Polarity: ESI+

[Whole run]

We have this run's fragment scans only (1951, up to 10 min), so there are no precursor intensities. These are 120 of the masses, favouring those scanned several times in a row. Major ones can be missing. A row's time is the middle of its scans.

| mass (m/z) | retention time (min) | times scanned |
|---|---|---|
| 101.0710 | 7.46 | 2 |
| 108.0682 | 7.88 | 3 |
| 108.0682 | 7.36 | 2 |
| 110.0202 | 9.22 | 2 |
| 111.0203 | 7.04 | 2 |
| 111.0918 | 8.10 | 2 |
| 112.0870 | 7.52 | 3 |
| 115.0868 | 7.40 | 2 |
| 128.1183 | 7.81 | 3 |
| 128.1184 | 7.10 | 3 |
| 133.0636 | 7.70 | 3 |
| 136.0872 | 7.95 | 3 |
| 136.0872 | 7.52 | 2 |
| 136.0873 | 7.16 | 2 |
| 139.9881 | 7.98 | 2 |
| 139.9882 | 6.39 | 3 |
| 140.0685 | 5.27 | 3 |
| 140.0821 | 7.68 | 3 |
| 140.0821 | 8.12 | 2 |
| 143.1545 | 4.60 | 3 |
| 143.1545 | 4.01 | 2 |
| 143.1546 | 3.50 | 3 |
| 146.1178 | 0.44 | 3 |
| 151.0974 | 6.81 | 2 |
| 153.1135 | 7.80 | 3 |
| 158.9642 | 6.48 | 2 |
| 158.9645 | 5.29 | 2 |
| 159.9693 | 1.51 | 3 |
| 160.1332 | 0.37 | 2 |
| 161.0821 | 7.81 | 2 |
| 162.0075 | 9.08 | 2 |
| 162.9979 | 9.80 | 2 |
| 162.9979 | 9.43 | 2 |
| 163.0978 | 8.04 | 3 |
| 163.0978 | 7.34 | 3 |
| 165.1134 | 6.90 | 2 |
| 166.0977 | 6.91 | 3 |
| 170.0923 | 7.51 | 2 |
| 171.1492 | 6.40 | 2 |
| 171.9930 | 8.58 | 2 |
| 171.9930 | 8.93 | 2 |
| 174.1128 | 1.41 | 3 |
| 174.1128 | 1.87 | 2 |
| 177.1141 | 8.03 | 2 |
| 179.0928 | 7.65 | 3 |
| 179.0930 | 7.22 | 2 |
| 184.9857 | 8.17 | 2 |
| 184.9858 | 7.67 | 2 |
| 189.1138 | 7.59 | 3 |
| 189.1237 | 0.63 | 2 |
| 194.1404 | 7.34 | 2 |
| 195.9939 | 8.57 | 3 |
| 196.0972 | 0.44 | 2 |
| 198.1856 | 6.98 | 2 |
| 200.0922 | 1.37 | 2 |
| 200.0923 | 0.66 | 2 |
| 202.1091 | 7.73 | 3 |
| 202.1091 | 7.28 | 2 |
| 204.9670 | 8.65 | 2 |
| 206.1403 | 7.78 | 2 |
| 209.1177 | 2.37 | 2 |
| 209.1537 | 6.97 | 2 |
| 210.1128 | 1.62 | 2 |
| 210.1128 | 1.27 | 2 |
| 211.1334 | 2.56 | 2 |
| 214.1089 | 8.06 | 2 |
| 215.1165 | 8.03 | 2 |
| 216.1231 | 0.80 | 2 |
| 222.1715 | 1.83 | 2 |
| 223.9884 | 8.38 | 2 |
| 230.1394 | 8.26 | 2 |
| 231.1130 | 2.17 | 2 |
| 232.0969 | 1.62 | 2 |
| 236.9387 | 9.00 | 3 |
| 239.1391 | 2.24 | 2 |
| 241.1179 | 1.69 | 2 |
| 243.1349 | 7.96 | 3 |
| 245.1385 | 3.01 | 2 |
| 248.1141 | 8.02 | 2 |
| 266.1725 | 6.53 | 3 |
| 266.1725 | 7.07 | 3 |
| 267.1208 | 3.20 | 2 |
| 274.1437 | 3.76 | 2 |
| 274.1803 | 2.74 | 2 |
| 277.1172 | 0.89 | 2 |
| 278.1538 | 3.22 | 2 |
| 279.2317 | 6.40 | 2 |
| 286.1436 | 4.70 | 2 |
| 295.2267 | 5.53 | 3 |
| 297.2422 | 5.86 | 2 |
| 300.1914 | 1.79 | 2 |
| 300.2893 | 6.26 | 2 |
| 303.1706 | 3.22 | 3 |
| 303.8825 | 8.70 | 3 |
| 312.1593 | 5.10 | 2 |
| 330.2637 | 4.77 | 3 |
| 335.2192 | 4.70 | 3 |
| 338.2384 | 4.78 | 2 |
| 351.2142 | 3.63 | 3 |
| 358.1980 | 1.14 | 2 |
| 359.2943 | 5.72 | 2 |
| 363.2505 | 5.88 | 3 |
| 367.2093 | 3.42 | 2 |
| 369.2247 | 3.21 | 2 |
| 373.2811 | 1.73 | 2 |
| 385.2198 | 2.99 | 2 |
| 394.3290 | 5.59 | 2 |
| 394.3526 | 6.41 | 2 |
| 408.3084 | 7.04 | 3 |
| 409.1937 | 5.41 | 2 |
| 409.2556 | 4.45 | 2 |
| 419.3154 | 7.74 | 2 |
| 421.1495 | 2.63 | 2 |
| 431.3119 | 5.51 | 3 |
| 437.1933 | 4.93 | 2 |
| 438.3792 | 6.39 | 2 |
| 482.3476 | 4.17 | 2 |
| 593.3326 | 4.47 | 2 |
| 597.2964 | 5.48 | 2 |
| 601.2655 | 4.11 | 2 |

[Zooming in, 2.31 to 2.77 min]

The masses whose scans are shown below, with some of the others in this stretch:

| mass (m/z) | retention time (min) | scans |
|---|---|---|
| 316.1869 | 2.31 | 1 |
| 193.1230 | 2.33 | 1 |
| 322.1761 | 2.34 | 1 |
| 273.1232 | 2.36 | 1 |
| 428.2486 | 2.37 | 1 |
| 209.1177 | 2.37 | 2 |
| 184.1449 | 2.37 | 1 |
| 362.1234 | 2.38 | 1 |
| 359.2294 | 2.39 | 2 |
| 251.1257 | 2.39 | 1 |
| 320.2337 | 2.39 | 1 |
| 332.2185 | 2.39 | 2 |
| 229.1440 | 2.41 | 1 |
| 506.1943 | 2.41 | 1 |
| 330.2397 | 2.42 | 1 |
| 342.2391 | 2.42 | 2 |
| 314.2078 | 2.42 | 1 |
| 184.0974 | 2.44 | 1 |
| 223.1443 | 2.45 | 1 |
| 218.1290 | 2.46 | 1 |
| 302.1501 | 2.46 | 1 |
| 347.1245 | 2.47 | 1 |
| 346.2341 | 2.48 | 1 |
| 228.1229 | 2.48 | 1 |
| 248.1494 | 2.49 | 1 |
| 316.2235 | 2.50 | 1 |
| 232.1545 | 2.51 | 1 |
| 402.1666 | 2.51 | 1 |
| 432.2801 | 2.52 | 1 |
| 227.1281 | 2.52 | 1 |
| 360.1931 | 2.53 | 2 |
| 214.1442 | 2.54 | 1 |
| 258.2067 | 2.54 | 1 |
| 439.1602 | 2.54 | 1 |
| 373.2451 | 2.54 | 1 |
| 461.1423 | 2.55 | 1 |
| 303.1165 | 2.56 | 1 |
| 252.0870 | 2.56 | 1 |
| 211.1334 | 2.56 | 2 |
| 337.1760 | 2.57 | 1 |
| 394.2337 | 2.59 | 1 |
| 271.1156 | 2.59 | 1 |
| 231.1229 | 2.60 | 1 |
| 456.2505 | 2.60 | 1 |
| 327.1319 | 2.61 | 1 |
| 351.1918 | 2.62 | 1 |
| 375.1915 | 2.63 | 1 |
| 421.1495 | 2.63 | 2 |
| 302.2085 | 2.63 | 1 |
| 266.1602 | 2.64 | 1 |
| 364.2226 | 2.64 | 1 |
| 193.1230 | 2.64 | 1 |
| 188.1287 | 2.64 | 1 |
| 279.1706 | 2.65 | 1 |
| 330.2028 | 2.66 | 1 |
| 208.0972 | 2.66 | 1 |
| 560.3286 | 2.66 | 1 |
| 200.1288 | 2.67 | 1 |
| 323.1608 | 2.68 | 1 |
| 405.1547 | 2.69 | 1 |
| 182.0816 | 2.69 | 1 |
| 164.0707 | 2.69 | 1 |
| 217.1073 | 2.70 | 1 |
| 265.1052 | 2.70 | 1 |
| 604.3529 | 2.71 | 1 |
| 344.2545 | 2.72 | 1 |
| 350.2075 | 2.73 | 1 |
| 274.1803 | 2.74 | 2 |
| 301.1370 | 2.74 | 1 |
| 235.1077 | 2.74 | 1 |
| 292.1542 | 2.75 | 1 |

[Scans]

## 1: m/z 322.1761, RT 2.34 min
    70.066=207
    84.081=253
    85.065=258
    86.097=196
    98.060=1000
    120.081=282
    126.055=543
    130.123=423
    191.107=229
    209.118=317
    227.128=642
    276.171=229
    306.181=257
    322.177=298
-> Likely formula C16H23N3O4 ([M+H]+, ion C16H24N3O4+). Estimated probability 0.93.

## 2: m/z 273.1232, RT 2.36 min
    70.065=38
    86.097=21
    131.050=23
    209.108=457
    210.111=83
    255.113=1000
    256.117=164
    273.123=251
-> Likely formula C15H16N2O3 ([M+H]+, ion C15H17N2O3+). Estimated probability 0.80. Likely class: Carboxylic acids and derivatives.

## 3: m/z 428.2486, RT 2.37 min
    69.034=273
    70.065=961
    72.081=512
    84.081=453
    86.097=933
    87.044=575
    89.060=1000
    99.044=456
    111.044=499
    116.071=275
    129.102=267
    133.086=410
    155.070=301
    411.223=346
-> The ion is C18H38NO10+. Estimated probability 0.94.

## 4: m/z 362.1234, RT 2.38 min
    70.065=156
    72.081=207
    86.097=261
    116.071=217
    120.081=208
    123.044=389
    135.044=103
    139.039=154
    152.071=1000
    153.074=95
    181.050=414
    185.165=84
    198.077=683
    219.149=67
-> Assigned ions: 198.077 C9H12NO4+, 181.050 C9H9O4+, 152.071 C8H10NO2+, 123.044 C7H7O2+, 116.071 C5H10NO2+, 86.097 C5H12N+. Likely formula C18H19NO7 ([M+H]+, ion C18H20NO7+). Estimated probability 1.00. Likely class: Carboxylic acids and derivatives.
Possible structures for C18H19NO7 [M+H]+ (probability):
  0.44 O=C(CCc1ccc(O)c(O)c1)NC(Cc1ccc(O)c(O)c1)C(=O)O
  0.56 something else

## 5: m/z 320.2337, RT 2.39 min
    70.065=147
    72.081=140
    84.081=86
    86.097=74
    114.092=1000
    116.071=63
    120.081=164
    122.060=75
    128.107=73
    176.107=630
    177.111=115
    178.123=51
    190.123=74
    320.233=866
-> Tentative formulas, best first: C18H30N3O2+, score 0.89. If C18H30N3O2+: peaks explained: 176.107 C11H14NO+, 120.081 C8H10N+, 114.092 C6H12NO+.

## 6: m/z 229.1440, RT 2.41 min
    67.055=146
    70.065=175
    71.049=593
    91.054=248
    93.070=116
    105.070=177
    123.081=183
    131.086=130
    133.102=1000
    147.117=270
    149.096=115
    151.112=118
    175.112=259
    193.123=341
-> Precursor loses 2 H2O to 193.123, 3 H2O to 175.112. Fragments with one fitting formula: 151.112 C10H15O+, 123.081 C8H11O+, 71.049 C4H7O+, 70.065 C4H8N+, 67.055 C5H7+. Commonly read as 70.065 (proline immonium), though other structures fit.

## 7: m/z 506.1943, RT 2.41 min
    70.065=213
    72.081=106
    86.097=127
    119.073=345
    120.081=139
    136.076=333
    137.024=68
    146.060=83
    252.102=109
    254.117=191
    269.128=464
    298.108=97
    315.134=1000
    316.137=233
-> Likely formula C27H27N3O7 ([M+H]+, ion C27H28N3O7+). Estimated probability 0.94.
Possible structures for C27H27N3O7 [M+H]+ (probability):
  0.14 NC1Cc2ccc(O)c(c2)Oc2ccc(cc2)CC(C(=O)O)NC(=O)C(Cc2ccc(O)cc2)NC1=O (in silico)
  0.03 NC1Cc2ccc(cc2)Oc2cc(ccc2O)CC(C(=O)O)N=C(O)C(Cc2ccc(O)cc2)N=C1O (in silico)
  0.83 something else

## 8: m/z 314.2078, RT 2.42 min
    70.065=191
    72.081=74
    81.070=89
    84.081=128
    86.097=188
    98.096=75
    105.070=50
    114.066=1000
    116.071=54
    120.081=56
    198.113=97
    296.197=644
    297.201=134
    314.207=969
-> Assigned product ions: 296.197 C15H26N3O3+, 114.066 C4H8N3O+, 70.065 C4H8N+. Tentative composition C15H28N3O4+. Estimated probability 0.53.

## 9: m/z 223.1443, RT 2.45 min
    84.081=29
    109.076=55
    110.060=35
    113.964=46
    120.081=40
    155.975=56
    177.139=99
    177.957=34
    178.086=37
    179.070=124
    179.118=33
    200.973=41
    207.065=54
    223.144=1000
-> Tentative composition C12H19N2O2+. Estimated probability 0.72.

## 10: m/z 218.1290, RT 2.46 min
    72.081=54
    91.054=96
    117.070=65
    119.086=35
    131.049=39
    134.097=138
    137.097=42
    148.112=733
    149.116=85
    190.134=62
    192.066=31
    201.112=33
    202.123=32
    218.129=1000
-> Assigned ions: 148.112 C10H14N+, 134.097 C9H12N+, 117.070 C9H9+, 91.054 C7H7+. Likely formula C12H15N3O ([M+H]+, ion C12H16N3O+). Estimated probability 0.94.

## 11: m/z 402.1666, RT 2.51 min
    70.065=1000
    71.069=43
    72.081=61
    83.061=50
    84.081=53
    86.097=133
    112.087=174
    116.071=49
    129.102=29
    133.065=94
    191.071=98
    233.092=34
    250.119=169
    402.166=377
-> Tentative composition C20H24N3O6+. Estimated probability 0.72.

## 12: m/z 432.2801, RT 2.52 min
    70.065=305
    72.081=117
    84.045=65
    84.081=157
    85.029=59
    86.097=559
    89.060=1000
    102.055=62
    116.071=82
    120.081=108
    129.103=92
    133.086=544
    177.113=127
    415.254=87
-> The ion is C18H42NO10+. Estimated probability 1.00.

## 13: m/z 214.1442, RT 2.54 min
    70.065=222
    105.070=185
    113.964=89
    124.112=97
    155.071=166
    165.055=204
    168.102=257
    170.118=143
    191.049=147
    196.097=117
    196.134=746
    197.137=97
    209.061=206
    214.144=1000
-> Tentative composition C11H20NO3+. Estimated probability 0.80.

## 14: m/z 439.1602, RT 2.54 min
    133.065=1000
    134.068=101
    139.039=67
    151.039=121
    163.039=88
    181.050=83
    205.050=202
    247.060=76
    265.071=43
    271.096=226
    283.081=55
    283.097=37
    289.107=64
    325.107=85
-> Peaks explained: 271.096 C16H15O4+, 205.050 C11H9O4+, 133.065 C9H9O+. Likely formula C21H26O10 ([M+H]+, ion C21H27O10+). Estimated probability 0.90.
Possible structures for C21H26O10 [M+H]+ (probability):
  0.15 OCC1OC(c2c(O)cc(O)c(CC(O)Cc3cccc(O)c3)c2O)C(O)C(O)C1O (in silico)
  0.85 something else

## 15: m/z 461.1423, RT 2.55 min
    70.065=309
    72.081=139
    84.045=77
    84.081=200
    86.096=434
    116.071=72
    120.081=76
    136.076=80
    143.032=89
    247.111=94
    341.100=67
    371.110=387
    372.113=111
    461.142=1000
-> Appears at about the same time as scan 14, and together they fit one molecule, C21H26O10, as [M+H]+ there and [M+Na]+ here. From this scan alone: Fragments with one fitting formula: 136.076 C8H10NO+, 86.096 C5H12N+, 84.081 C5H10N+, 72.081 C4H10N+, 70.065 C4H8N+. Commonly read as 136.076 (tyrosine immonium), 86.096 (leucine or isoleucine immonium), 84.081 (lysine or pipecolate immonium), though other structures fit.

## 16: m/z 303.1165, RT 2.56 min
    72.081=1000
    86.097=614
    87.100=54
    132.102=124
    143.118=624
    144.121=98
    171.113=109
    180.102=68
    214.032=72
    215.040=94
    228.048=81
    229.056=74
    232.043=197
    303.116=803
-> Likely formula C16H18N2O2S ([M+H]+, ion C16H19N2O2S+). Estimated probability 0.88. Likely class: Benzothiazines.

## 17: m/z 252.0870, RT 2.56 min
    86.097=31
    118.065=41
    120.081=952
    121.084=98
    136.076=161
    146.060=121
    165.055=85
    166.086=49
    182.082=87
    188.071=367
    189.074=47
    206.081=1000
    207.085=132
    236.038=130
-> Likely formula C12H13NO5 ([M+H]+, ion C12H14NO5+). Estimated probability 0.93. Likely class: Carboxylic acids and derivatives.
Possible structures for C12H13NO5 [M+H]+ (probability):
  0.15 n-carboxyacetyl-d-phenylalanine, O=C(O)CC(=O)NC(Cc1ccccc1)C(=O)O
  0.85 something else

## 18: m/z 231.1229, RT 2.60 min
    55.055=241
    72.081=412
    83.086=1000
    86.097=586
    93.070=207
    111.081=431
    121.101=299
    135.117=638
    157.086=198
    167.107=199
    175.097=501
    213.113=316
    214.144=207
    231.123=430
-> Precursor loses H2O to 213.113, CH2O2 + H2O to 167.107. Fragments with one fitting formula: 121.101 C9H13+, 111.081 C7H11O+, 86.097 C5H12N+, 83.086 C6H11+, 72.081 C4H10N+. Commonly read as 86.097 (leucine or isoleucine immonium), though other structures fit.

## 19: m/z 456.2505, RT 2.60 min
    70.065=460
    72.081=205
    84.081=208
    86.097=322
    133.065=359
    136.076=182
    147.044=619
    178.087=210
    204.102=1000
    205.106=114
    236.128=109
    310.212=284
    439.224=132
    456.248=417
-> Tentative formulas, best first: C25H34N3O5+, score 0.24. Precursor loses NH3 to 439.224. Fragments with one fitting formula: 136.076 C8H10NO+, 86.097 C5H12N+, 84.081 C5H10N+, 72.081 C4H10N+, 70.065 C4H8N+. Commonly read as 136.076 (tyrosine immonium), 86.097 (leucine or isoleucine immonium), 84.081 (lysine or pipecolate immonium), though other structures fit.

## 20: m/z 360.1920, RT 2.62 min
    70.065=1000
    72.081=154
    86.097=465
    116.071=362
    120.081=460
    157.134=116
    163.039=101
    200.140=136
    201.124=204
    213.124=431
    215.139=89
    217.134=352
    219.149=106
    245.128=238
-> Fragments: 86.097 C5H12N+, 70.065 C4H8N+. Likely Phe-Pro-Pro, NC(Cc1ccccc1)C(=O)N1CCCC1C(=O)N1CCCC1C(=O)O or a close isomer (C19H25N3O4, [M+H]+). Estimated probability 0.74.

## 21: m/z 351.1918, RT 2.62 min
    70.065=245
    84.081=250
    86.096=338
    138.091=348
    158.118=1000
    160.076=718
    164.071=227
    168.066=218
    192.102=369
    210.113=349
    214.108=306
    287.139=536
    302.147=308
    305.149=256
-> Tentative composition C18H27N2O5+. Estimated probability 0.55.

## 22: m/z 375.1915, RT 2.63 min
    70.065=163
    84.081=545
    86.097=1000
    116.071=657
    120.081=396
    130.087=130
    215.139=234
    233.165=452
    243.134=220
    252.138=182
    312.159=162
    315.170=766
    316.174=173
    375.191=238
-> Level 4: C20H26N2O5 | [M+H]+.

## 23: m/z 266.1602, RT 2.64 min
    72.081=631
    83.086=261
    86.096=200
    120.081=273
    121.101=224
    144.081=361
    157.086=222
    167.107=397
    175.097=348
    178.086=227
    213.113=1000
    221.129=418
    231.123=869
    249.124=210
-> Tentative formulas, best first: C11H24NO6+, score 0.53. Precursor loses H2O + NH3 to 231.123, C3H9NO2 to 175.097, C6H12O6 to 86.096. Fragments with one fitting formula: 86.096 C5H12N+, 83.086 C6H11+, 72.081 C4H10N+. Commonly read as 86.096 (leucine or isoleucine immonium), though other structures fit.

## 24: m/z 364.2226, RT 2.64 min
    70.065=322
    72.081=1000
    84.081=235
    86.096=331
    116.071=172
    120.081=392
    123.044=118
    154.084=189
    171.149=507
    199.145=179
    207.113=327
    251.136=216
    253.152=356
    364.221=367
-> Likely formula C19H29N3O4 ([M+H]+, ion C19H30N3O4+). Estimated probability 0.94. Likely class: Polypeptides.
Possible structures for C19H29N3O4 [M+H]+ (probability):
  0.11 Val-Val-Phe, CC(C)C(N)C(=O)NC(C(=O)NC(Cc1ccccc1)C(=O)O)C(C)C
  0.89 something else

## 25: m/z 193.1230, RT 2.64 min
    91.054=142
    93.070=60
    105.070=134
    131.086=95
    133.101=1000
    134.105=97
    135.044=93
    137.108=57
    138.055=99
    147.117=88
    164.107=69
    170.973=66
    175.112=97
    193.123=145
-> Fragment formulas: 133.101 C10H13+, 91.054 C7H7+. The ion is C12H17O2+. Estimated probability 1.00.
Possible structures for C12H16O2 [M+H]+ (probability):
  0.21 CC(=O)OC1CC2CC1C1CC=CC21
  0.06 C=C(C)C1C=CC2(C)OC(=O)CC2C1
  0.73 something else

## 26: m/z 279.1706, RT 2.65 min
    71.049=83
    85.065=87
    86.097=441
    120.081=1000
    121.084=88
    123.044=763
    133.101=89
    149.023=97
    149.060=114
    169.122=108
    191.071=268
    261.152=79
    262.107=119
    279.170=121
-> Likely formula C15H22N2O3 ([M+H]+, ion C15H23N2O3+). Estimated probability 0.95. Likely class: Carboxylic acids and derivatives.
Possible structures for C15H22N2O3 [M+H]+ (probability):
  0.19 H-Leu-Phe-OH, CC(C)CC(N)C(=O)NC(Cc1ccccc1)C(=O)O
  0.04 H-Ile-Phe, CCC(C)C(N)C(=O)NC(Cc1ccccc1)C(=O)O
  0.77 something else

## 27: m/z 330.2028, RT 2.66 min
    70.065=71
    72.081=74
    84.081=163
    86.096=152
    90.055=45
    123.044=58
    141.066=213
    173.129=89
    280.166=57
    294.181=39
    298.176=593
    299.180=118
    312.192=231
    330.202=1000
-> Assigned product ions: 312.192 C15H26N3O4+, 298.176 C14H24N3O4+. The ion is C15H28N3O5+. Estimated probability 0.97.

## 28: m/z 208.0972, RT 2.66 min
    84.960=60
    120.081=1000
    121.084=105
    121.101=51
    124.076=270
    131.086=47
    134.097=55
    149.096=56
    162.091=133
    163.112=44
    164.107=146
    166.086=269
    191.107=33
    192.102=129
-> Tentative: N-acetylphenylalanine (C11H13NO3, [M+H]+), CC(=O)NC(Cc1ccccc1)C(=O)O, or a close isomer.

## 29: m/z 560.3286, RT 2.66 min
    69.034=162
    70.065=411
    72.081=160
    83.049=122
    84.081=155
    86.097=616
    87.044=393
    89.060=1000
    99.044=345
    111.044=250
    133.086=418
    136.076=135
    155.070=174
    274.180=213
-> The ion is C24H50NO13+. A better scan would help confirm this. Estimated probability 0.95.

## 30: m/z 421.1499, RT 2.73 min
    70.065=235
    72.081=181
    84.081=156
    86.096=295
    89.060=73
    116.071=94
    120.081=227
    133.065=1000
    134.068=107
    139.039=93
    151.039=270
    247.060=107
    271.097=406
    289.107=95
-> Tentative formulas, best first: C22H21N4O5+, score 0.09. Fragments with one fitting formula: 120.081 C8H10N+, 86.096 C5H12N+, 84.081 C5H10N+, 72.081 C4H10N+, 70.065 C4H8N+. Commonly read as 120.081 (phenylalanine immonium), 86.096 (leucine or isoleucine immonium), 84.081 (lysine or pipecolate immonium), though other structures fit.

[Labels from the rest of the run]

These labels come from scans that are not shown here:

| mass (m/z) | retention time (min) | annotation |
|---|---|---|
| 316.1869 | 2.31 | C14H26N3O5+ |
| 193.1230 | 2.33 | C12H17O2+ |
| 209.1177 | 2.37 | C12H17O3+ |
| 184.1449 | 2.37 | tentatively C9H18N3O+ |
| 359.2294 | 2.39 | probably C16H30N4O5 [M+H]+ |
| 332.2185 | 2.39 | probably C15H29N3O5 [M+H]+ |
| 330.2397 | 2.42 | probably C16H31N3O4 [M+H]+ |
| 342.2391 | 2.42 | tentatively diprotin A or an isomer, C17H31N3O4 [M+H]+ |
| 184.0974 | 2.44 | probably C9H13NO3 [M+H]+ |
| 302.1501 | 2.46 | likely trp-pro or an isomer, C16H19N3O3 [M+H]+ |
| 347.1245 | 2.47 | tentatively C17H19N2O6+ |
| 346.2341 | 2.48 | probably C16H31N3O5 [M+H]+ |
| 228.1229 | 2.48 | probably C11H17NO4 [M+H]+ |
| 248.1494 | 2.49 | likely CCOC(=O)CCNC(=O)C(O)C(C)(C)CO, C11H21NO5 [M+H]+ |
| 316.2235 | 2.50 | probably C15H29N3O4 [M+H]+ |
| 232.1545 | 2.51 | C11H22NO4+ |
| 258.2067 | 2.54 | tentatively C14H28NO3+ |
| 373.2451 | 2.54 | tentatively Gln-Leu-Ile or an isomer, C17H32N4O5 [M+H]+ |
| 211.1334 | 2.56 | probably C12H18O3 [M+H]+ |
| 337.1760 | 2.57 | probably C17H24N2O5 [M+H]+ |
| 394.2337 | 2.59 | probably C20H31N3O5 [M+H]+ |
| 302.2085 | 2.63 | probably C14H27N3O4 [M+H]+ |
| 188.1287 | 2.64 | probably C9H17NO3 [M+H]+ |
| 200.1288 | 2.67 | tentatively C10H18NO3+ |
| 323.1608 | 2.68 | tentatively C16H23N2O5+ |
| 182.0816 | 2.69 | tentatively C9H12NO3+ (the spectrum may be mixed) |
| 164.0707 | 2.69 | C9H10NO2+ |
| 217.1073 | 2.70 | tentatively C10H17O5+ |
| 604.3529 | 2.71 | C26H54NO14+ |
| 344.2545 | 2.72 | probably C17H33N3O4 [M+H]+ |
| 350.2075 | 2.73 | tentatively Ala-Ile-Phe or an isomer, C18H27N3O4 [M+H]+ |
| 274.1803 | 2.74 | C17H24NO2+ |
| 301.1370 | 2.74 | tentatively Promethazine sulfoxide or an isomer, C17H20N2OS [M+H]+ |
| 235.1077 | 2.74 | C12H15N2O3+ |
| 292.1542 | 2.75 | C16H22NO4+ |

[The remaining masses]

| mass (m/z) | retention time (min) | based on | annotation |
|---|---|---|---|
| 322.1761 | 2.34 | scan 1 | probably C16H23N3O4 [M+H]+ |
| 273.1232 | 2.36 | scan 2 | probably C15H16N2O3 [M+H]+ |
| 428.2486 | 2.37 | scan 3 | C18H38NO10+ |
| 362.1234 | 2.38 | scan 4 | probably C18H19NO7 [M+H]+ |
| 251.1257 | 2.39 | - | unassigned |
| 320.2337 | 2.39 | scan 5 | unassigned |
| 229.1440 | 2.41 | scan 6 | unassigned |
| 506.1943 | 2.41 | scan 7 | probably C27H27N3O7 [M+H]+ |
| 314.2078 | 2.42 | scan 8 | tentatively C15H28N3O4+ |
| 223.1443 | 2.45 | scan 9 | tentatively C12H19N2O2+ |
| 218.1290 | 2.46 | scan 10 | probably C12H15N3O [M+H]+ |
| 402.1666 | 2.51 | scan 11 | tentatively C20H24N3O6+ |
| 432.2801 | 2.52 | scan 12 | C18H42NO10+ |
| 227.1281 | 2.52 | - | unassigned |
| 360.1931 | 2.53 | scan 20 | likely Phe-Pro-Pro or an isomer, C19H25N3O4 [M+H]+ |
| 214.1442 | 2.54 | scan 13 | tentatively C11H20NO3+ |
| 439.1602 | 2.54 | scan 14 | probably C21H26O10 [M+H]+ |
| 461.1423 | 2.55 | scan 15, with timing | probably [M+Na]+ of the molecule that gives 439.1602 (C21H26O10) |
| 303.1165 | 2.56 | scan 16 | probably C16H18N2O2S [M+H]+ |
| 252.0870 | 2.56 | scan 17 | probably C12H13NO5 [M+H]+ |
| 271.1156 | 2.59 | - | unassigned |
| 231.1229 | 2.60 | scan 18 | unassigned |
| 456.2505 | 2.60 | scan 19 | unassigned |
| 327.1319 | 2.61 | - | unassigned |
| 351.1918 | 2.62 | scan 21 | tentatively C18H27N2O5+ |
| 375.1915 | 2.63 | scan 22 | probably C20H26N2O5 [M+H]+ |
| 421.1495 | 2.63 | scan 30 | unassigned |
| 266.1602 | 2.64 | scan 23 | unassigned |
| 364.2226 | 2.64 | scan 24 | probably C19H29N3O4 [M+H]+ |
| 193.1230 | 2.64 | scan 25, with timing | probably [M+H-H2O]+ of the molecule that gives 211.1334 (C12H18O3) |
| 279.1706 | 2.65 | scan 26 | probably C15H22N2O3 [M+H]+ |
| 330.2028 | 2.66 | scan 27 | C15H28N3O5+ |
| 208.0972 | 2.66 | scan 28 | tentatively N-acetylphenylalanine or an isomer, C11H13NO3 [M+H]+ |
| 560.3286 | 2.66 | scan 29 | probably C24H50NO13+ |
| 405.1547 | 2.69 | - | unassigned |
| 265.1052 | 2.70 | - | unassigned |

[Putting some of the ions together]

- At 2.54 min, 2 masses probably come from one molecule, C21H26O10: 439.1602 [M+H]+ and 461.1423 [M+Na]+.
- At 2.56 min, 2 masses probably come from one molecule, C12H18O3: 211.1334 [M+H]+ and 193.1230 [M+H-H2O]+.